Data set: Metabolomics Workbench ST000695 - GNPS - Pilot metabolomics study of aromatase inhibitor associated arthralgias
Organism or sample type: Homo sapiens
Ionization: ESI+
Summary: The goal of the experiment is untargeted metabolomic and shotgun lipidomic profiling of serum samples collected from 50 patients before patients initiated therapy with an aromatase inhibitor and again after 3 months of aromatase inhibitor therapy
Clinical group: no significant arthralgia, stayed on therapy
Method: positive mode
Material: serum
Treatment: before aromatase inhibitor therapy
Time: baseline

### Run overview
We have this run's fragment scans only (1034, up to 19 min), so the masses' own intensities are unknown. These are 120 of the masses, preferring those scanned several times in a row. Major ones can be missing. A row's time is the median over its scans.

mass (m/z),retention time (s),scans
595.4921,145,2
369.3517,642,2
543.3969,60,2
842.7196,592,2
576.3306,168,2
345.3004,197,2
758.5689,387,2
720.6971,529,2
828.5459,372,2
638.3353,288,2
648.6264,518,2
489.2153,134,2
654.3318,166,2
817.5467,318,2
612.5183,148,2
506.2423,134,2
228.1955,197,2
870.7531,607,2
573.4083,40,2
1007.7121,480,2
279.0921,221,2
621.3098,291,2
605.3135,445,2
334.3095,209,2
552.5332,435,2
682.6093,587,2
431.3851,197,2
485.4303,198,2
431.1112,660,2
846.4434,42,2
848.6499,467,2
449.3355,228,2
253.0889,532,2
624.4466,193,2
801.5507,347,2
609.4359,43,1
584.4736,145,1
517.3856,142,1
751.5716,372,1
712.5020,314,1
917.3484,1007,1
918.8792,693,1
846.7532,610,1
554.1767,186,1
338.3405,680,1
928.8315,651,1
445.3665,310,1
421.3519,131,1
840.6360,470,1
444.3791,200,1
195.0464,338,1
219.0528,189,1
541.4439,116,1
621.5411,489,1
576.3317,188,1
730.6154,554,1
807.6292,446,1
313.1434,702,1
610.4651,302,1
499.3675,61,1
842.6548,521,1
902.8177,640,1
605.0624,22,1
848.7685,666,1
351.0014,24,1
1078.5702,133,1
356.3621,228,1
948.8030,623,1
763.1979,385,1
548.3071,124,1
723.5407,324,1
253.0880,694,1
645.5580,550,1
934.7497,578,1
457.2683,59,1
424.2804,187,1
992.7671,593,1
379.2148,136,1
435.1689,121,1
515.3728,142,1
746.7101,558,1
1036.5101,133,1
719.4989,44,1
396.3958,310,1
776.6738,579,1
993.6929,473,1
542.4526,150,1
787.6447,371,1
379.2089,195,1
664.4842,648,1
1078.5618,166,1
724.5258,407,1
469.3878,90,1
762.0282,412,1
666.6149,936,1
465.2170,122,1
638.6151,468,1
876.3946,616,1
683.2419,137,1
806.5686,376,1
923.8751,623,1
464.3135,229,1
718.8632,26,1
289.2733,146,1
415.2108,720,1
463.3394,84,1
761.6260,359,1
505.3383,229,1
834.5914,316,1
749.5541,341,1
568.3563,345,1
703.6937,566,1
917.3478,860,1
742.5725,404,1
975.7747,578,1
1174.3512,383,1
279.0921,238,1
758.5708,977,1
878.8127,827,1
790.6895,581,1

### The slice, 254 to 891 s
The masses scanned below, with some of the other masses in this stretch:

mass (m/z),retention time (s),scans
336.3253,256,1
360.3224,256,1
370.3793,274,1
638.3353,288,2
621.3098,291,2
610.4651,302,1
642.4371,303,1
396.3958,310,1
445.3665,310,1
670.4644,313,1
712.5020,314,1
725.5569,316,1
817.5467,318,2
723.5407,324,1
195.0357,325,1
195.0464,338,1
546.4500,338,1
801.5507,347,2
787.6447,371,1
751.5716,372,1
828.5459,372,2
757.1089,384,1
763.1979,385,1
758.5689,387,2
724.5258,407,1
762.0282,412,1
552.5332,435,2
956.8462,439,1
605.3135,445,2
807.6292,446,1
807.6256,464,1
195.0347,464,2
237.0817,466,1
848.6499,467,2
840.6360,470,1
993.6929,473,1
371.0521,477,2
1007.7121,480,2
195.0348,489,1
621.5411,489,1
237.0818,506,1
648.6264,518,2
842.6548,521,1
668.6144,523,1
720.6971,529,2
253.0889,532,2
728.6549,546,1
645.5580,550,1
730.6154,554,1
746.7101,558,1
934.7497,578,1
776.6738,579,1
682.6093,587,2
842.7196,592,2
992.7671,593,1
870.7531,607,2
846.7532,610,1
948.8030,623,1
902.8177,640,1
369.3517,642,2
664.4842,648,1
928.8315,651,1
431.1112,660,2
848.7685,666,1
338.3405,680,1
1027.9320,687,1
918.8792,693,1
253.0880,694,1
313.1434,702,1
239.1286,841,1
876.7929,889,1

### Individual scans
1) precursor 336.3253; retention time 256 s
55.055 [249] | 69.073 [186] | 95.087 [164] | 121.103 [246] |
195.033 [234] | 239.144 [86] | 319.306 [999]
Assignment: Fragments with one fitting formula: 95.087 C7H11+, 55.055 C4H7+.

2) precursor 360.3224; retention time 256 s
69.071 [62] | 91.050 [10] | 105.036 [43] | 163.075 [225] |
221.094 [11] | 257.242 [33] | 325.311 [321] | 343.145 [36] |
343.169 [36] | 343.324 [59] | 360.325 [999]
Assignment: Tentative composition C22H43NNaO+. This ion alone may not settle the call.

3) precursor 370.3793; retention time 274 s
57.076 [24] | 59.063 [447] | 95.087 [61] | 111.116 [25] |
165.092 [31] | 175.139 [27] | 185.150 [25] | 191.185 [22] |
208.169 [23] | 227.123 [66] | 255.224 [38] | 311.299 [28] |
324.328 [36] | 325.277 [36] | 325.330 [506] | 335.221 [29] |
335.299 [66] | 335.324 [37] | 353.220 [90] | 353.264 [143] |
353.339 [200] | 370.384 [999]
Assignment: Fragments with one fitting formula: 111.116 C8H15+, 95.087 C7H11+.

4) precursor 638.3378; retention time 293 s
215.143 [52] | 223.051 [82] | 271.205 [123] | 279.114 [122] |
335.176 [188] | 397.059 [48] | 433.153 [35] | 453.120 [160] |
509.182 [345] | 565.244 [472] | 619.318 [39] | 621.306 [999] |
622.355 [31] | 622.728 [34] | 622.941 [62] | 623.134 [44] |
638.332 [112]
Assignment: Tentative composition C33H54NO7P2+. Estimated probability 0.59.
Peak formulas, by exact mass:
- 638.332 C33H54NO7P2+ (precursor)
- 621.306 C33H51O7P2+
- 565.244 C29H43O7P2+
- 509.182 C25H35O7P2+
- 453.120 C21H27O7P2+
- 397.059 C17H19O7P2+
- 271.205 C19H27O+
- 215.143 C15H19O+
Possible structures for C33H50O7P2 [M+NH4]+ (probability):
- CC(C)(C)c1ccc(OP2OCC3(CO2)COP(=O)(Oc2ccc(C(C)(C)C)cc2C(C)(C)C)OC3)c(C(C)(C)C)c1, p=39%
- not listed, p=61%

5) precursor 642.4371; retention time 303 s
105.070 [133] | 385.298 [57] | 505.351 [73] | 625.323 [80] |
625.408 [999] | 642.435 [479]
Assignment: Tentative composition C38H60NO7+. Estimated probability 0.51.
Peak formulas, by exact mass:
- 642.435 C38H60NO7+ (precursor)
- 625.408 C38H57O7+
- 505.351 C30H49O6+
- 105.070 C8H9+
Possible structures for C38H56O7 [M+NH4]+ (probability):
- CCCCCCCCCCCCCCCC(=O)OCC(O)C1OC(c2ccc(C)cc2)OC2COC(c3ccc(C)cc3)OC21 (in silico), p=10%
- not listed, p=90%

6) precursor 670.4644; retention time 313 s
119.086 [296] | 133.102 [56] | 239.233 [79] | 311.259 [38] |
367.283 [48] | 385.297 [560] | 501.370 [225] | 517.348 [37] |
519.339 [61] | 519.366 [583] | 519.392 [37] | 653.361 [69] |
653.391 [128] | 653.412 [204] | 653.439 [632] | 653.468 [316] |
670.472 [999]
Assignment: Candidate ion formulas, none certain: C33H69NO10P+, score 0.23. Precursor loses NH3 to 653.439. Fragments with one fitting formula: 133.102 C10H13+, 119.086 C9H11+.

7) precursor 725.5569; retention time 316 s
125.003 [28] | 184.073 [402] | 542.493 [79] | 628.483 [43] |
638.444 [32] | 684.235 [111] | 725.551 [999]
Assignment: Candidate ion formulas, none certain: C41H78N2O6P+, score 0.10.

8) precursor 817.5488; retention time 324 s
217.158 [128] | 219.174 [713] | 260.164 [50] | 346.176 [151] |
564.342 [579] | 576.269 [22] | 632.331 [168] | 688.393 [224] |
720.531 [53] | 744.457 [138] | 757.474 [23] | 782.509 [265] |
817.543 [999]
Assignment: Ion C48H73N4O7+, likely [M+NH4]+ of C48H69N3O7; structure open. Estimated probability 0.74.
Peak formulas, by exact mass:
- 817.543 C48H73N4O7+ (precursor)
- 782.509 C48H68N3O6+
- 744.457 C44H62N3O7+
- 720.531 C44H70N3O5+
- 688.393 C40H54N3O7+
- 632.331 C36H46N3O7+
- 564.342 C33H46N3O5+
- 346.176 C18H24N3O4+
- 219.174 C15H23O+
- 217.158 C15H21O+
Possible structures for C48H69N3O7 [M+NH4]+ (probability):
- CC(C)(C)c1cc(Cn2c(=O)n(Cc3cc(C(C)(C)C)c(O)c(C(C)(C)C)c3)c(=O)n(C(O)c3cc(C(C)(C)C)c(O)c(C(C)(C)C)c3)c2=O)cc(C(C)(C)C)c1O (in silico), p=12%
- CC(C)(C)c1cc(Cn2c(=O)n(Cc3cc(C(C)(C)C)c(O)c(C(C)(C)C)c3)c(=O)n(Cc3cc(C(C)(C)C)c(O)c(C(C)(C)CO)c3)c2=O)cc(C(C)(C)C)c1O (in silico), p=4%
- not listed, p=84%

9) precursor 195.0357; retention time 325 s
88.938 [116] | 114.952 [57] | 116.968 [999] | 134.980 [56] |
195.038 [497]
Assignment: Reads as inorganic or metal-containing ion. Estimated probability 0.80.

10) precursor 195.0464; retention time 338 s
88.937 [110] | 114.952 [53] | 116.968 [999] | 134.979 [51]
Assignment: Reads as inorganic or metal-containing ion. Estimated probability 0.80.

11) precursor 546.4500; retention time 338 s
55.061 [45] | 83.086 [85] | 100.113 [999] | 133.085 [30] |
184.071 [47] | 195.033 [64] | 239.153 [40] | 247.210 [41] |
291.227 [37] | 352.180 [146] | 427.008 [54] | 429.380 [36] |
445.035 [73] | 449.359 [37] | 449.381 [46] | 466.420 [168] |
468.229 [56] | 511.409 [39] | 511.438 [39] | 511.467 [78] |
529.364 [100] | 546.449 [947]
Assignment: Fragments with one fitting formula: 100.113 C6H14N+, 83.086 C6H11+.

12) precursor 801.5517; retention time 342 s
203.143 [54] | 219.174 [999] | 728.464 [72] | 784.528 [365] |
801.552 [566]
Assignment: [M+NH4]+ of C48H69N3O6; best candidate, uncertain: Irganox 3114, CC(C)(C)c1cc(Cn2c(=O)n(Cc3cc(C(C)(C)C)c(O)c(C(C)(C)C)c3)c(=O)n(Cc3cc(C(C)(C)C)c(O)c(C(C)(C)C)c3)c2=O)cc(C(C)(C)C)c1O. Estimated probability 0.66. Class: Benzene and substituted derivatives.
Peak formulas, by exact mass:
- 801.552 C48H73N4O6+ (precursor)
- 784.528 C48H70N3O6+
- 728.464 C44H62N3O6+
- 219.174 C15H23O+
- 203.143 C14H19O+
Possible structures for C48H69N3O6 [M+NH4]+ (probability):
- Irganox 3114, CC(C)(C)c1cc(Cn2c(=O)n(Cc3cc(C(C)(C)C)c(O)c(C(C)(C)C)c3)c(=O)n(Cc3cc(C(C)(C)C)c(O)c(C(C)(C)C)c3)c2=O)cc(C(C)(C)C)c1O, p=66%
- not listed, p=34%

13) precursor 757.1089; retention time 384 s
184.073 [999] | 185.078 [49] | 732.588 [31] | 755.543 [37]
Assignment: Candidate ion formulas, none certain: C39H26NaO15+, score 0.09.

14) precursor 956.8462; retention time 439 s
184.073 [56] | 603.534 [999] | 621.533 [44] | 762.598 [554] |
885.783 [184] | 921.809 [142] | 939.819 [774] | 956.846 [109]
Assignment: Tentative composition C57H114NO9+.

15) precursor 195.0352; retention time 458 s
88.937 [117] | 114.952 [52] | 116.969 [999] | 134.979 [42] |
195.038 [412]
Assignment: Reads as inorganic or metal-containing ion. Estimated probability 0.80.

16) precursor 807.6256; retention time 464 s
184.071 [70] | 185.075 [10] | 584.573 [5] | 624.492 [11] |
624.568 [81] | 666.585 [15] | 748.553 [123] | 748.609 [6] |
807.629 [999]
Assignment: Ion formula C45H89N2NaO6P+; adduct and structure open.

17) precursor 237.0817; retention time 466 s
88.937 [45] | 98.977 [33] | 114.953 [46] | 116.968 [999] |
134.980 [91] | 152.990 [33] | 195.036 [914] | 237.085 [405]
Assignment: Reads as inorganic or metal-containing ion. Estimated probability 0.93.

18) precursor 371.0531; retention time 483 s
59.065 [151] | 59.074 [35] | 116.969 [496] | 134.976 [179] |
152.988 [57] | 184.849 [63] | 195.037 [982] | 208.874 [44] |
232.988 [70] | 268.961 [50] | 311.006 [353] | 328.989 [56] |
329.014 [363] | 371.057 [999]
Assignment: Reads as metal adduct ion. This scan alone may not settle the call. Estimated probability 0.75.

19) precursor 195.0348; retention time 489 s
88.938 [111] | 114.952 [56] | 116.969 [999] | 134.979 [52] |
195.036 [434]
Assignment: Reads as inorganic or metal-containing ion. Estimated probability 0.80.

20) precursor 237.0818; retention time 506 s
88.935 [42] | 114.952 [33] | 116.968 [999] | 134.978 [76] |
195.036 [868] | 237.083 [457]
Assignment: Reads as inorganic or metal-containing ion. Estimated probability 0.93.

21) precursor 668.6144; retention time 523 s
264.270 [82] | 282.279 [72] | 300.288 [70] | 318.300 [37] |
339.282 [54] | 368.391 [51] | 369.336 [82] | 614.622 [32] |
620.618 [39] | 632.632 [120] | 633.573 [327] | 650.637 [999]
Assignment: Ion formula C41H82NO5+; adduct and structure open.

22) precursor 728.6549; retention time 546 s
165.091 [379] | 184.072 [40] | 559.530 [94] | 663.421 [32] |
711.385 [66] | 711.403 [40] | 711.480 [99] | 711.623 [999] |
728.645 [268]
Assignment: Candidate ion formulas, none certain: C47H86NO4+, score 0.26.

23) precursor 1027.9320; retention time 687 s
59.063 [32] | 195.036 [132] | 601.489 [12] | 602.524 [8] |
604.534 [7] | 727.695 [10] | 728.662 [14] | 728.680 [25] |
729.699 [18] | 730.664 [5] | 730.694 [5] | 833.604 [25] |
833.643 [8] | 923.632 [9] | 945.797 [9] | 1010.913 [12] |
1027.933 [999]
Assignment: Tentative composition C65H123N2O6+. This ion alone may not settle the call.

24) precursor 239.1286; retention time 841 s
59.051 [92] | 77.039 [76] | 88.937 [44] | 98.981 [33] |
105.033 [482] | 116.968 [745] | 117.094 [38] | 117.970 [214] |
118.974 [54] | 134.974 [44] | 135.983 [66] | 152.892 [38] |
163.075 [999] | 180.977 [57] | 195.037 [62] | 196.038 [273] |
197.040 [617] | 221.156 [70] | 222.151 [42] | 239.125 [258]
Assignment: Ion C13H19O4+, likely [M+H]+ of C13H18O4; structure open.

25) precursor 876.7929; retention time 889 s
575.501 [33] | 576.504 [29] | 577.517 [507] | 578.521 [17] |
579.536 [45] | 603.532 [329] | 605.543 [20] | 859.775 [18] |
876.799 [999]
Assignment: Tentative composition C55H106NO6+. This scan alone may not settle the call. Estimated probability 0.58.
Peak formulas, by exact mass:
- 876.799 C55H106NO6+ (precursor)
- 603.532 C39H71O4+
- 579.536 C37H71O4+
- 577.517 C37H69O4+
- 576.504 C36H66NO4+
- 575.501 C37H67O4+

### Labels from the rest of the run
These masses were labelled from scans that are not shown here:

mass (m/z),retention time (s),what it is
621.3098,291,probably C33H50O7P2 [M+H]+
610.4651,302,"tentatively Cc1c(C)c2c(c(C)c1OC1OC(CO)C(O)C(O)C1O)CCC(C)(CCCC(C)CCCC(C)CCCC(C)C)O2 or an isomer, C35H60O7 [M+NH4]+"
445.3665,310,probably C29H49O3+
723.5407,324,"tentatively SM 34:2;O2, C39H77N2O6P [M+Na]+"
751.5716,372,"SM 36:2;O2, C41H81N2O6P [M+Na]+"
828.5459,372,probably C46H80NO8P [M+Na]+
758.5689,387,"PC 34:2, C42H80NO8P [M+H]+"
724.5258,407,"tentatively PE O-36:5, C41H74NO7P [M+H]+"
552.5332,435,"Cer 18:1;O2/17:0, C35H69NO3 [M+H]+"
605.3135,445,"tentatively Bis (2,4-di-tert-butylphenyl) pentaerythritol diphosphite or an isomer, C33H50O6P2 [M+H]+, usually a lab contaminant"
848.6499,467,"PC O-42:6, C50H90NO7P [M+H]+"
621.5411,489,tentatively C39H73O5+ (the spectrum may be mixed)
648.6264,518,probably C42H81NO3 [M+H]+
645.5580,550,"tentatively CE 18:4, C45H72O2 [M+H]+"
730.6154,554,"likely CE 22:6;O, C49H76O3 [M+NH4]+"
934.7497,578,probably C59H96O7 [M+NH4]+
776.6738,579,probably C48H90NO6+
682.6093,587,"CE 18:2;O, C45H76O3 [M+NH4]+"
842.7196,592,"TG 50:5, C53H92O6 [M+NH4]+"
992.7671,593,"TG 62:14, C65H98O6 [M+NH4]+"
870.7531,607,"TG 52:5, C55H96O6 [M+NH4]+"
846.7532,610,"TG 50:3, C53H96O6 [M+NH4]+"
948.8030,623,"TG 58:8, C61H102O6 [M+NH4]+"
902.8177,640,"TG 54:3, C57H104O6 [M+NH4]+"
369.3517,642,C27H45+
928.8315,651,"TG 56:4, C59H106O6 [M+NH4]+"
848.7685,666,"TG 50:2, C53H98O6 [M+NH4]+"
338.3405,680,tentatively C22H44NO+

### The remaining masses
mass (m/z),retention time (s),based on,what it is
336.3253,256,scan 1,unknown
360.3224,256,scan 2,tentatively C22H43NNaO+
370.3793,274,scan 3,unknown
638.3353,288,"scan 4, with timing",probably [M+NH4]+ of the molecule that gives 621.3098 (C33H50O7P2)
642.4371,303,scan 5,tentatively C38H60NO7+
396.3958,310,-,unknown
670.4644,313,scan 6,unknown
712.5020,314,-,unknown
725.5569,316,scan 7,unknown
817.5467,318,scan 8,probably C48H69N3O7 [M+NH4]+
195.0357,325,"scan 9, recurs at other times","probably an inorganic or metal-containing ion (perhaps background, or a peak's tail)"
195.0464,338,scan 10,probably an inorganic or metal-containing ion
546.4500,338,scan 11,unknown
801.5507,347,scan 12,"tentatively Irganox 3114, C48H69N3O6 [M+NH4]+, usually a lab contaminant"
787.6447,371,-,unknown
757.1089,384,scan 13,unknown
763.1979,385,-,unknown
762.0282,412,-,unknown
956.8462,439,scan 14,tentatively C57H114NO9+
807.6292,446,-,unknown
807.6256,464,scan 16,probably C45H89N2NaO6P+
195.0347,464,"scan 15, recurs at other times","probably an inorganic or metal-containing ion (perhaps background, or a peak's tail)"
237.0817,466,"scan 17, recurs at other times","probably an inorganic or metal-containing ion (perhaps background, or a peak's tail)"
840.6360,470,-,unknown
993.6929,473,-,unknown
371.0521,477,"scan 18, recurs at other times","probably a metal adduct ion (perhaps background, or a peak's tail)"
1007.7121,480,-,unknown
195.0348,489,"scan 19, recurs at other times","probably an inorganic or metal-containing ion (perhaps background, or a peak's tail)"
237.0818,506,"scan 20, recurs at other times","probably an inorganic or metal-containing ion (perhaps background, or a peak's tail)"
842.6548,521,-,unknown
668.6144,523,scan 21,probably C41H82NO5+
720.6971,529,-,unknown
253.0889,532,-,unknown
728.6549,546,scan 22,unknown
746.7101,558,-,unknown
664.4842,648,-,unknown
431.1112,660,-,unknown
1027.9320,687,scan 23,tentatively C65H123N2O6+
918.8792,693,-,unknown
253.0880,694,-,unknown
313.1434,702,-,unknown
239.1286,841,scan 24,probably C13H18O4 [M+H]+
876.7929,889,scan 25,tentatively C55H106NO6+

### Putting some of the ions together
- At 291 s, 2 masses probably come from one molecule, C33H50O7P2: 621.3098 [M+H]+ and 638.3353 [M+NH4]+.